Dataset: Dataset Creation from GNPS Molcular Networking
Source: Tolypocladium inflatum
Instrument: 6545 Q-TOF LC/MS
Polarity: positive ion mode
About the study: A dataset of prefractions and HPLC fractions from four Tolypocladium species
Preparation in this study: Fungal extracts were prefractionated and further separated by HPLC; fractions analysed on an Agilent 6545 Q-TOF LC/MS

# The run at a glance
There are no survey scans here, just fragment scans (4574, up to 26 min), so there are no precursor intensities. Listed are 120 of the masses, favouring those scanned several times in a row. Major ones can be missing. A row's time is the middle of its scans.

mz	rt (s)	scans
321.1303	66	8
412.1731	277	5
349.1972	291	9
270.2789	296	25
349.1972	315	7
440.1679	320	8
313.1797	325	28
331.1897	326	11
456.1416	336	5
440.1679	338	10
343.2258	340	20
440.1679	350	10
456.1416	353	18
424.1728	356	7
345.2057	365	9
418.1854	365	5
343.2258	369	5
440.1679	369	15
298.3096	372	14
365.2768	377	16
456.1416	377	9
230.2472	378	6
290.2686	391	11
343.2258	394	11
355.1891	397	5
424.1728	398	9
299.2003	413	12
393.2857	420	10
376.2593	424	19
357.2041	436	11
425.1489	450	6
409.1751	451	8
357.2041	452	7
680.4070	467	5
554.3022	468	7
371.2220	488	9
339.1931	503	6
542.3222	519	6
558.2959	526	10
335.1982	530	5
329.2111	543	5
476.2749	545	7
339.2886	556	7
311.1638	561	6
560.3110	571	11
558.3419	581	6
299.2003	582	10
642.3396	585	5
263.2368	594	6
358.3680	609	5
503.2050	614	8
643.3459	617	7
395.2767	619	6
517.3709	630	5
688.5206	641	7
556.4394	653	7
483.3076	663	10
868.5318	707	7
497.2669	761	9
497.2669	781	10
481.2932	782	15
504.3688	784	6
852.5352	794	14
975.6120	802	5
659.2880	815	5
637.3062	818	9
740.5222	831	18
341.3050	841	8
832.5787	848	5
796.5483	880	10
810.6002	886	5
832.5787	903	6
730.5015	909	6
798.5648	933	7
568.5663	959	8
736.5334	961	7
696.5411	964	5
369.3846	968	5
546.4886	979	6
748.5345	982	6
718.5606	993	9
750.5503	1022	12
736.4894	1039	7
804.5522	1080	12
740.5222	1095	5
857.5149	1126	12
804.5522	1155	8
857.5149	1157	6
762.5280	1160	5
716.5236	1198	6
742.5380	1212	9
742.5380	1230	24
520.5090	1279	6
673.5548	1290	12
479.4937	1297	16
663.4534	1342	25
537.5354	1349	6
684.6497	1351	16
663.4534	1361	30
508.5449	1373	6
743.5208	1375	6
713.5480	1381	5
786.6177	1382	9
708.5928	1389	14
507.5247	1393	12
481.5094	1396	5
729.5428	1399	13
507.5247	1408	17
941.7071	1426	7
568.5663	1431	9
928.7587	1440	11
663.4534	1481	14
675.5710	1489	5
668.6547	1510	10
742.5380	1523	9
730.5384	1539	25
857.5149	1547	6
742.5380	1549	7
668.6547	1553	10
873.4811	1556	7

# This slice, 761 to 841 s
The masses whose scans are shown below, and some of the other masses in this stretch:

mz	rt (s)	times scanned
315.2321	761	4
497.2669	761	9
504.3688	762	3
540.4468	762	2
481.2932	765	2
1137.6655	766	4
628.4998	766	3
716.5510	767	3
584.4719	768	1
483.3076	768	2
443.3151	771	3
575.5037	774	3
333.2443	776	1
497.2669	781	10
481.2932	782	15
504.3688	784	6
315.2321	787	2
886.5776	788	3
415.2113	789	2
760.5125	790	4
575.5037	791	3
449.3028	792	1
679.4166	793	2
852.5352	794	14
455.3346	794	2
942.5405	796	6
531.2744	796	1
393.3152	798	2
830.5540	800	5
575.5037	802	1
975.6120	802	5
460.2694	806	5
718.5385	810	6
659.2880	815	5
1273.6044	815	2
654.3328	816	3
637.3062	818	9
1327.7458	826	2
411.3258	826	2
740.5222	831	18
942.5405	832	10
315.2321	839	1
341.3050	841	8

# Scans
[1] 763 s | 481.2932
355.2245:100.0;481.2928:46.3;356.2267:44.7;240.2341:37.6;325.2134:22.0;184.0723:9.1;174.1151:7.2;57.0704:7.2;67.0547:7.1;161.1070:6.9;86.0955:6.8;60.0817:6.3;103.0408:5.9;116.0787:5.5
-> Ion C28H42NaO5+, likely [M+Na]+ of C28H42O5; structure open. Likely class: Prenol lipids. A better scan would help confirm this.
Chance of each structure for C28H42O5 [M+Na]+:
  Chaxine B, CC(C)C(C)C=CC(C)C1CCC2C(=CC(=O)OC3(C)CCC(O)CC3=O)C(=O)CCC21C (0.29)
  CC(C)C(C)C=CC(C)C1CCC2C(=CC(=O)OC3CCC(C)(O)C(=O)C3)C(=O)CCC21C (0.04)
  none of these (0.67)
Annotated peaks:
  57.0704 C4H9+
  67.0547 C5H7+
  325.2134 C20H30NaO2+
  355.2245 C21H32NaO3+
  481.2928 C28H42NaO5+ (precursor)

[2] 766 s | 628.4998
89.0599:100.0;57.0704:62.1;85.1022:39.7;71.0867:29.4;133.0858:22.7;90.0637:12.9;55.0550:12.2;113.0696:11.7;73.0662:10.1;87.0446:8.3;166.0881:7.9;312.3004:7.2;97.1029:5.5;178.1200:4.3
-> Tentatively CCCCCCCCCCCCCCOCCOCCOCCOCCOCCOCCOCCOCCOCCO or a related isomer (C32H66O10, [M+NH4]+). Likely class: Organooxygen compounds.
Annotated peaks:
  55.0550 C4H7+
  57.0704 C4H9+
  85.1022 C6H13+
  87.0446 C4H7O2+
  89.0599 C4H9O2+
  133.0858 C6H13O3+

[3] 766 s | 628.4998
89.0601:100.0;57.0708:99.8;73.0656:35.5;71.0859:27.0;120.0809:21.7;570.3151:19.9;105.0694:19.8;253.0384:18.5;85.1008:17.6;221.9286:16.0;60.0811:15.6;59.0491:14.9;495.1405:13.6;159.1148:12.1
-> Ion formula C32H70NO10+; adduct and structure open. Likely class: Organooxygen compounds.
Annotated peaks:
  57.0708 C4H9+
  59.0491 C3H7O+
  71.0859 C5H11+
  73.0656 C4H9O+
  85.1008 C6H13+
  89.0601 C4H9O2+
  105.0694 C8H9+

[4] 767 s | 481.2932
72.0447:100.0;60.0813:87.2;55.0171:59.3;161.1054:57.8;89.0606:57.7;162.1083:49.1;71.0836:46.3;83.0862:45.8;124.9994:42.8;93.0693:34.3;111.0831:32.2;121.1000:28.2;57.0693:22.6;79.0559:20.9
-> Best ion formula, uncertain: C28H42NaO5+. A better scan would help confirm this. Much of the strong signal is not assigned to this ion.

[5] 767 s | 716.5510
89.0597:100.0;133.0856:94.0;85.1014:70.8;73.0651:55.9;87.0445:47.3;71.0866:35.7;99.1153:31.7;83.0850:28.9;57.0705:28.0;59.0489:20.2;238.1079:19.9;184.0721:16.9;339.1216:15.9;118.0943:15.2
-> Best ion formula, uncertain: C36H78NO12+.
Annotated peaks:
  57.0705 C4H9+
  59.0489 C3H7O+
  73.0651 C4H9O+
  83.0850 C6H11+
  85.1014 C6H13+
  87.0445 C4H7O2+
  89.0597 C4H9O2+
  133.0856 C6H13O3+
  238.1079 C12H16NO4+

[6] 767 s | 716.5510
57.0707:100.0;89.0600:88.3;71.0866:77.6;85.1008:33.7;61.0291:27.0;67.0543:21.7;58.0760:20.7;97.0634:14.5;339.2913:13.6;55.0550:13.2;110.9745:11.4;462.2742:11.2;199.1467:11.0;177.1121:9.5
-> Ion C36H78NO12+, likely [M+NH4]+ of C36H74O12; structure open.
Chance of each structure for C36H74O12 [M+NH4]+:
  CCCCCCCCCCCCCCOCCOCCOCCOCCOCCOCCOCCOCCOCCOCCOCCO (0.46)
  CCCCCCCCCCCCOCCOCCOCCOCCOCCOCCOCCOCCOCCOCCOCCOCC (0.05)
  none of these (0.49)
Annotated peaks:
  55.0550 C4H7+
  57.0707 C4H9+
  61.0291 C2H5O2+
  67.0543 C5H7+
  71.0866 C5H11+
  85.1008 C6H13+
  89.0600 C4H9O2+
  177.1121 C8H17O4+
  339.2913 C24H37N+•

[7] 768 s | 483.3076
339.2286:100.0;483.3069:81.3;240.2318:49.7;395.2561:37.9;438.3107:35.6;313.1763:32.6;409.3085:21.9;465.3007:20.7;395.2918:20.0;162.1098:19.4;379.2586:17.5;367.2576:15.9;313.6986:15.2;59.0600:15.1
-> Low-mass fragments fit 59.0600 C2H7N2+.

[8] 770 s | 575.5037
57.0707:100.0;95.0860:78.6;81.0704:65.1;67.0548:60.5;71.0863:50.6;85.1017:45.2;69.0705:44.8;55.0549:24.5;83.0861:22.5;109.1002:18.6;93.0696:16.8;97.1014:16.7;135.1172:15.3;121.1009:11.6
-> Ion C37H67O4+, likely [M+H-H2O]+ of C37H68O5; structure open. Likely class: Glycerolipids.
Annotated peaks:
  55.0549 C4H7+
  57.0707 C4H9+
  67.0548 C5H7+
  69.0705 C5H9+
  71.0863 C5H11+
  81.0704 C6H9+
  83.0861 C6H11+
  85.1017 C6H13+
  93.0696 C7H9+
  95.0860 C7H11+
  97.1014 C7H13+
  121.1009 C9H13+
  135.1172 C10H15+

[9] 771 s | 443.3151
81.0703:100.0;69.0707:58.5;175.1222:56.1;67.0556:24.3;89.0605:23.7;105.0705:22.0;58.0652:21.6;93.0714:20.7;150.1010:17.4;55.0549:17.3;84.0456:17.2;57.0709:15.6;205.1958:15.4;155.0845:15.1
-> Low-mass fragments fit 81.0703 C6H9+, 58.0652 C3H8N+.

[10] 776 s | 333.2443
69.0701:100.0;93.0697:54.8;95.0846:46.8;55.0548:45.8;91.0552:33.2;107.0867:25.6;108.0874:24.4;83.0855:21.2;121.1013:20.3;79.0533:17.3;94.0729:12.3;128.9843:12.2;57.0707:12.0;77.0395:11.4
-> Low-mass fragments fit 121.1013 C9H13+, 93.0697 C7H9+, 83.0855 C6H11+, 69.0701 C5H9+.

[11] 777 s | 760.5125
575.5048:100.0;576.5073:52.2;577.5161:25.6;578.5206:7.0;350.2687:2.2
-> Fragments are those of a phosphatidylserine. Mass fits PS 34:2, C40H74NO10P, as [M+H]+.
Annotated peaks:
  575.5048 C37H67O4+

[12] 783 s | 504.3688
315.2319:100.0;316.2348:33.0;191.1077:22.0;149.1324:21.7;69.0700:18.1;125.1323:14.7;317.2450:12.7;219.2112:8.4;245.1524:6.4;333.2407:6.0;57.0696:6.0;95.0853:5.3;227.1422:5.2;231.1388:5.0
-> Ion C30H50NO5+, likely [M+NH4]+ of C30H46O5; structure open.
Annotated peaks:
  57.0696 C4H9+
  69.0700 C5H9+
  95.0853 C7H11+
  125.1323 C9H17+
  149.1324 C11H17+
  191.1077 C12H15O2+
  219.2112 C16H27+
  227.1422 C16H19O+
  231.1388 C15H19O2+
  315.2319 C21H31O2+

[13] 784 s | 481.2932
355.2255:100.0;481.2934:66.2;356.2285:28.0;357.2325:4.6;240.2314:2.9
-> Ion C28H42NaO5+, likely [M+Na]+ of C28H42O5; structure open.
Annotated peaks:
  355.2255 C21H32NaO3+
  481.2934 C28H42NaO5+ (precursor)

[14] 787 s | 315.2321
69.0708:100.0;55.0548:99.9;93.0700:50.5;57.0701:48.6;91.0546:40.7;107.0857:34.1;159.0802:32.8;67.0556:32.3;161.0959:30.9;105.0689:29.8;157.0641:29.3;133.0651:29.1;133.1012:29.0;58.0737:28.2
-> Low-mass fragments fit 161.0959 C11H13O+, 159.0802 C11H11O+, 133.1012 C10H13+, 107.0857 C8H11+, 93.0700 C7H9+, 91.0546 C7H7+, 57.0701 C4H9+. Commonly read as 91.0546 (benzyl or tropylium), though other structures fit.

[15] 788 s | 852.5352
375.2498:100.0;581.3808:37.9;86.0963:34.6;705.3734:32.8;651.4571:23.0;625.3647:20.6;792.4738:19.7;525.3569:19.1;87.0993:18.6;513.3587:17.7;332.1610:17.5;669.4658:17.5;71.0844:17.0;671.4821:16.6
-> Low-mass fragments fit 86.0963 C5H12N+.

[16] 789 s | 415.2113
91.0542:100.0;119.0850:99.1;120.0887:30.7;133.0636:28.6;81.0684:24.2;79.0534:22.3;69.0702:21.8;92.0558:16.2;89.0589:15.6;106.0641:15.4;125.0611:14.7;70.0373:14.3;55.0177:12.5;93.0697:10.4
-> Ion formula C24H31O6+; adduct and structure open.
Annotated peaks:
  55.0177 C3H3O+
  69.0702 C5H9+
  79.0534 C6H7+
  91.0542 C7H7+
  93.0697 C7H9+
  119.0850 C9H11+

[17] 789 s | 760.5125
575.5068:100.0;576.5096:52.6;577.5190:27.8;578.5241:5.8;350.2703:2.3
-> [M+H]+ of PS 34:2, C40H74NO10P (rule-based lipid annotation). Only the total of carbons and double bonds is known.
Annotated peaks:
  577.5190 C37H69O4+

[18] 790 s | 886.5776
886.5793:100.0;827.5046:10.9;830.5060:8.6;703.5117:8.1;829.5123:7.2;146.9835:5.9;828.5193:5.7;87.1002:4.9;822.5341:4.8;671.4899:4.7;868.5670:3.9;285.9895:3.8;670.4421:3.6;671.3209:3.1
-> Neutral losses: H2O to 868.5670, C3H9N to 827.5046.

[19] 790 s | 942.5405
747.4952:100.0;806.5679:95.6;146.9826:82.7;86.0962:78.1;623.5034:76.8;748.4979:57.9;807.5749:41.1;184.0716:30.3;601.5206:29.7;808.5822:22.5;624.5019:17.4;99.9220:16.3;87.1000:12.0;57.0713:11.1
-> Low-mass fragments fit 86.0962 C5H12N+.

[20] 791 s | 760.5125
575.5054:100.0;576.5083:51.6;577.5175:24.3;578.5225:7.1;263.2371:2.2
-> Level 3: PS 34:2 | C40H74NO10P | [M+H]+. Only the total of carbons and double bonds is known.
Annotated peaks:
  575.5054 C37H67O4+

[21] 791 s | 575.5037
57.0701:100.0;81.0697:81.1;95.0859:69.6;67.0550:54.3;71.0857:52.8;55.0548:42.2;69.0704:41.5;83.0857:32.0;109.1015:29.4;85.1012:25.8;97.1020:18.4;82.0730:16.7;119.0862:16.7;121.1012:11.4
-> Ion C37H67O4+, likely [M+H-H2O]+ of C37H68O5; structure open. Likely class: Glycerolipids.
Annotated peaks:
  55.0548 C4H7+
  57.0701 C4H9+
  67.0550 C5H7+
  69.0704 C5H9+
  71.0857 C5H11+
  81.0697 C6H9+
  83.0857 C6H11+
  85.1012 C6H13+
  95.0859 C7H11+
  97.1020 C7H13+
  109.1015 C8H13+
  119.0862 C9H11+
  121.1012 C9H13+

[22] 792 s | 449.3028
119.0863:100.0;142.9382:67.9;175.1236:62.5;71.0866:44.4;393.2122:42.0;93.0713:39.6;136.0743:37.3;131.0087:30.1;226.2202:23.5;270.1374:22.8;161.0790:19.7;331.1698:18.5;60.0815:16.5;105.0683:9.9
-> Ion formula C28H42NaO3+; adduct and structure open. Another ion of the same compound would help confirm this. Much of the strong signal is not assigned to this ion.

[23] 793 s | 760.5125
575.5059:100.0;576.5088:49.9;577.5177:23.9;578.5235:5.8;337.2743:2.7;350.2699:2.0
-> Fragments are those of a phosphatidylserine. Mass fits PS 34:2, C40H74NO10P, as [M+H]+.
Annotated peaks:
  577.5177 C37H69O4+

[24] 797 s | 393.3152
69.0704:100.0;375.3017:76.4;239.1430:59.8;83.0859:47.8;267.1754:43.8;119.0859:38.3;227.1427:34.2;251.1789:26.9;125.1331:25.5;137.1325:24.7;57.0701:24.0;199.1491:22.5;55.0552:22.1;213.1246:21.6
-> Best ion formula, uncertain: C28H41O+.
Annotated peaks:
  55.0552 C4H7+
  57.0701 C4H9+
  69.0704 C5H9+
  83.0859 C6H11+
  119.0859 C9H11+
  125.1331 C9H17+
  137.1325 C10H17+
  199.1491 C15H19+
  227.1427 C16H19O+
  239.1430 C17H19O+
  251.1789 C19H23+
  267.1754 C19H23O+

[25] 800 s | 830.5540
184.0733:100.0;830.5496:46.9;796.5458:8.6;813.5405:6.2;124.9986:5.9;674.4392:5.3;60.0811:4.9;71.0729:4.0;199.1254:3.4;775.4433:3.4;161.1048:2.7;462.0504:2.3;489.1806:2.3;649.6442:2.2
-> Ion C44H81NO11P+, likely [M+H]+ of C44H80NO11P; structure open. Likely class: Glycerophospholipids.
Annotated peaks:
  60.0811 C3H10N+
  184.0733 C5H15NO4P+
  674.4392 C35H65NO9P+
  830.5496 C44H81NO11P+ (precursor)

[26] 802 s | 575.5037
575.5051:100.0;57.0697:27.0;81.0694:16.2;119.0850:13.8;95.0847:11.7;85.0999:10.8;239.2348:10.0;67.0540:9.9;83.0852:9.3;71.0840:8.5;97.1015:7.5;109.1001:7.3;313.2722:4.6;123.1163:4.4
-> Ion C37H67O4+, likely [M+H-H2O]+ of C37H68O5; structure open. Likely class: Glycerolipids.
Annotated peaks:
  57.0697 C4H9+
  67.0540 C5H7+
  81.0694 C6H9+
  83.0852 C6H11+
  95.0847 C7H11+
  97.1015 C7H13+
  119.0850 C9H11+
  123.1163 C9H15+
  575.5051 C37H67O4+ (precursor)

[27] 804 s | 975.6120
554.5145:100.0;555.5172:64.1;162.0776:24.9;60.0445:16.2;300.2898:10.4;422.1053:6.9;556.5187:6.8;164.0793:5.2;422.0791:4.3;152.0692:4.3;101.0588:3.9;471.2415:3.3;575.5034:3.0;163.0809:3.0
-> Low-mass fragments fit 162.0776 C7H8N5+, 60.0445 C2H6NO+.

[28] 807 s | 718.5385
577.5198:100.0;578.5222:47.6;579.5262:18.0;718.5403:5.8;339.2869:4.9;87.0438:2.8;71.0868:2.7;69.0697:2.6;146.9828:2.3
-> Ion formula C39H77NO8P+; adduct and structure open. Likely class: Glycerophospholipids.
Annotated peaks:
  577.5198 C37H69O4+
  718.5403 C39H77NO8P+ (precursor)

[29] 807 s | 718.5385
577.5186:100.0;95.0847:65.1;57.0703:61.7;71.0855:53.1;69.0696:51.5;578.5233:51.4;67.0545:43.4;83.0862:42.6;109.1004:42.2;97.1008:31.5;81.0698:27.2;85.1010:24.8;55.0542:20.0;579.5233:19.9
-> Level 3: PE 34:1 | C39H76NO8P | [M+H]+.
Annotated peaks:
  55.0542 C4H7+
  57.0703 C4H9+
  67.0545 C5H7+
  69.0696 C5H9+
  71.0855 C5H11+
  81.0698 C6H9+
  83.0862 C6H11+
  85.1010 C6H13+
  95.0847 C7H11+
  97.1008 C7H13+
  109.1004 C8H13+
  577.5186 C37H69O4+

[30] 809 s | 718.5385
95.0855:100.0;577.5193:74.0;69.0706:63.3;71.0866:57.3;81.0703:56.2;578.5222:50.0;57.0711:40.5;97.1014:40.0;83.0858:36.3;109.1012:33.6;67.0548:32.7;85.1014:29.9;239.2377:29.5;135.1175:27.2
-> Fragments are those of a phosphatidylethanolamine. Mass fits PE 34:1, C39H76NO8P, as [M+H]+. Only the total of carbons and double bonds is known.
Annotated peaks:
  67.0548 C5H7+
  69.0706 C5H9+
  81.0703 C6H9+
  83.0858 C6H11+
  85.1014 C6H13+
  95.0855 C7H11+
  97.1014 C7H13+
  109.1012 C8H13+
  135.1175 C10H15+
  239.2377 C16H31O+
  577.5193 C37H69O4+

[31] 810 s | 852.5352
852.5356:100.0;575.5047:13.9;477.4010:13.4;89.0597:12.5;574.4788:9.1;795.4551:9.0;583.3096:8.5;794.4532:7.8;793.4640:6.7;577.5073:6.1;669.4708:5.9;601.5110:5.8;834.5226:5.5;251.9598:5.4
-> Best ion formula, uncertain: C44H80NNaO11P+. A better scan would help confirm this.

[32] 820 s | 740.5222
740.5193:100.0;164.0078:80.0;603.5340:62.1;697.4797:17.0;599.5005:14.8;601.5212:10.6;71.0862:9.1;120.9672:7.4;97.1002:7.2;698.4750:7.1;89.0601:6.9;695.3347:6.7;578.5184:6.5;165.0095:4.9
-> Likely the lipid PE 34:1 (C39H76NO8P, [M+Na]+).
Annotated peaks:
  71.0862 C5H11+
  97.1002 C7H13+
  164.0078 C2H8NNaO4P+
  599.5005 C37H68NaO4+
  603.5340 C37H72NaO4+
  697.4797 C37H71NaO8P+ loss of C2H5N
  698.4750 C36H70NNaO8P+ loss of C3H6
  740.5193 C39H76NNaO8P+ (precursor)

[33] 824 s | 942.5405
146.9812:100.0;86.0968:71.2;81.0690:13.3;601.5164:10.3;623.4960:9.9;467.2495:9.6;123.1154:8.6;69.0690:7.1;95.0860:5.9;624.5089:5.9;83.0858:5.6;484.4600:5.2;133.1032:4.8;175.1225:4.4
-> Low-mass fragments fit 95.0860 C7H11+, 86.0968 C5H12N+, 83.0858 C6H11+.

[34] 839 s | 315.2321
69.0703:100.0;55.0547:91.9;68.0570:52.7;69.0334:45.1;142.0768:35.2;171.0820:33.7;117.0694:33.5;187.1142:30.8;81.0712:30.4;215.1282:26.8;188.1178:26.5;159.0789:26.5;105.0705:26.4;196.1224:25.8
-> Ion C21H31O2+, likely [M+H]+ of C21H30O2; structure open.

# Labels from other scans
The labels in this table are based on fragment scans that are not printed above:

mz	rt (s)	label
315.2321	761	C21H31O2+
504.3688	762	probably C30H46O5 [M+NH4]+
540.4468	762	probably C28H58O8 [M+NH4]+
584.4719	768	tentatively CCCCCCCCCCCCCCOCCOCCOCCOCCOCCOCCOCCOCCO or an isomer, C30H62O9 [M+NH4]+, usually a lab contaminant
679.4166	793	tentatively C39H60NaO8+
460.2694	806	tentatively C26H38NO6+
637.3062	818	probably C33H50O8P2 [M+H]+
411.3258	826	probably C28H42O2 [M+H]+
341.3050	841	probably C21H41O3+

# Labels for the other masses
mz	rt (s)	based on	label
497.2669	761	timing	probably [M+K]+ of the molecule that gives 481.2932 (C28H42O5)
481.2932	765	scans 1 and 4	probably C28H42O5 [M+Na]+
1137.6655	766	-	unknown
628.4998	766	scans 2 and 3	tentatively CCCCCCCCCCCCCCOCCOCCOCCOCCOCCOCCOCCOCCOCCO or an isomer, C32H66O10 [M+NH4]+, usually a lab contaminant
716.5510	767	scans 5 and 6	probably C36H74O12 [M+NH4]+
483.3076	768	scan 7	unknown
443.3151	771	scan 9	unknown
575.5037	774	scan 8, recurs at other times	probably C37H68O5 [M+H-H2O]+ (perhaps background, or a peak's tail)
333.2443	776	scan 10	unknown
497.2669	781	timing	probably [M+K]+ of the molecule that gives 481.2932 (C28H42O5)
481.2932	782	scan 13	probably C28H42O5 [M+Na]+
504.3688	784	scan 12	probably C30H46O5 [M+NH4]+
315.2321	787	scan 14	unknown
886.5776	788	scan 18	unknown
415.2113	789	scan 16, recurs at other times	C24H31O6+ (perhaps background, or a peak's tail)
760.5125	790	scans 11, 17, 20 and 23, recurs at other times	PS 34:2, C40H74NO10P [M+H]+ (perhaps background, or a peak's tail)
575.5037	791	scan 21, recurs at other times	probably C37H68O5 [M+H-H2O]+ (perhaps background, or a peak's tail)
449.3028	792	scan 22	probably C28H42NaO3+ (the spectrum may be mixed)
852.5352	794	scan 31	tentatively C44H80NNaO11P+
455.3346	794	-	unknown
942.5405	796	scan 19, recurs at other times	unknown (perhaps background, or a peak's tail)
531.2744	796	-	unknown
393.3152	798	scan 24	tentatively C28H41O+
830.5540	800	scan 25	probably C44H80NO11P [M+H]+
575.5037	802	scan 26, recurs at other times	probably C37H68O5 [M+H-H2O]+ (perhaps background, or a peak's tail)
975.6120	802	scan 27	unknown
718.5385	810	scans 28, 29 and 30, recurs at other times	PE 34:1, C39H76NO8P [M+H]+ (perhaps background, or a peak's tail)
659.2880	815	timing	probably [M+Na]+ of the molecule that gives 637.3062 (C33H50O8P2)
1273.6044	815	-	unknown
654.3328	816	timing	probably [M+NH4]+ of the molecule that gives 637.3062 (C33H50O8P2)
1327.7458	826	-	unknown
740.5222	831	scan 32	likely PE 34:1, C39H76NO8P [M+Na]+
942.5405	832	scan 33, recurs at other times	unknown (perhaps background, or a peak's tail)
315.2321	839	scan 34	probably C21H30O2 [M+H]+

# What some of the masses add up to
- At 765 s, 2 masses probably come from one molecule, C28H42O5: 481.2932 [M+Na]+ and 497.2669 [M+K]+.
- At 782 s, 2 masses probably come from one molecule, C28H42O5: 481.2932 [M+Na]+ and 497.2669 [M+K]+.
- At 818 s, 3 masses probably come from one molecule, C33H50O8P2: 637.3062 [M+H]+, 659.2880 [M+Na]+ and 654.3328 [M+NH4]+.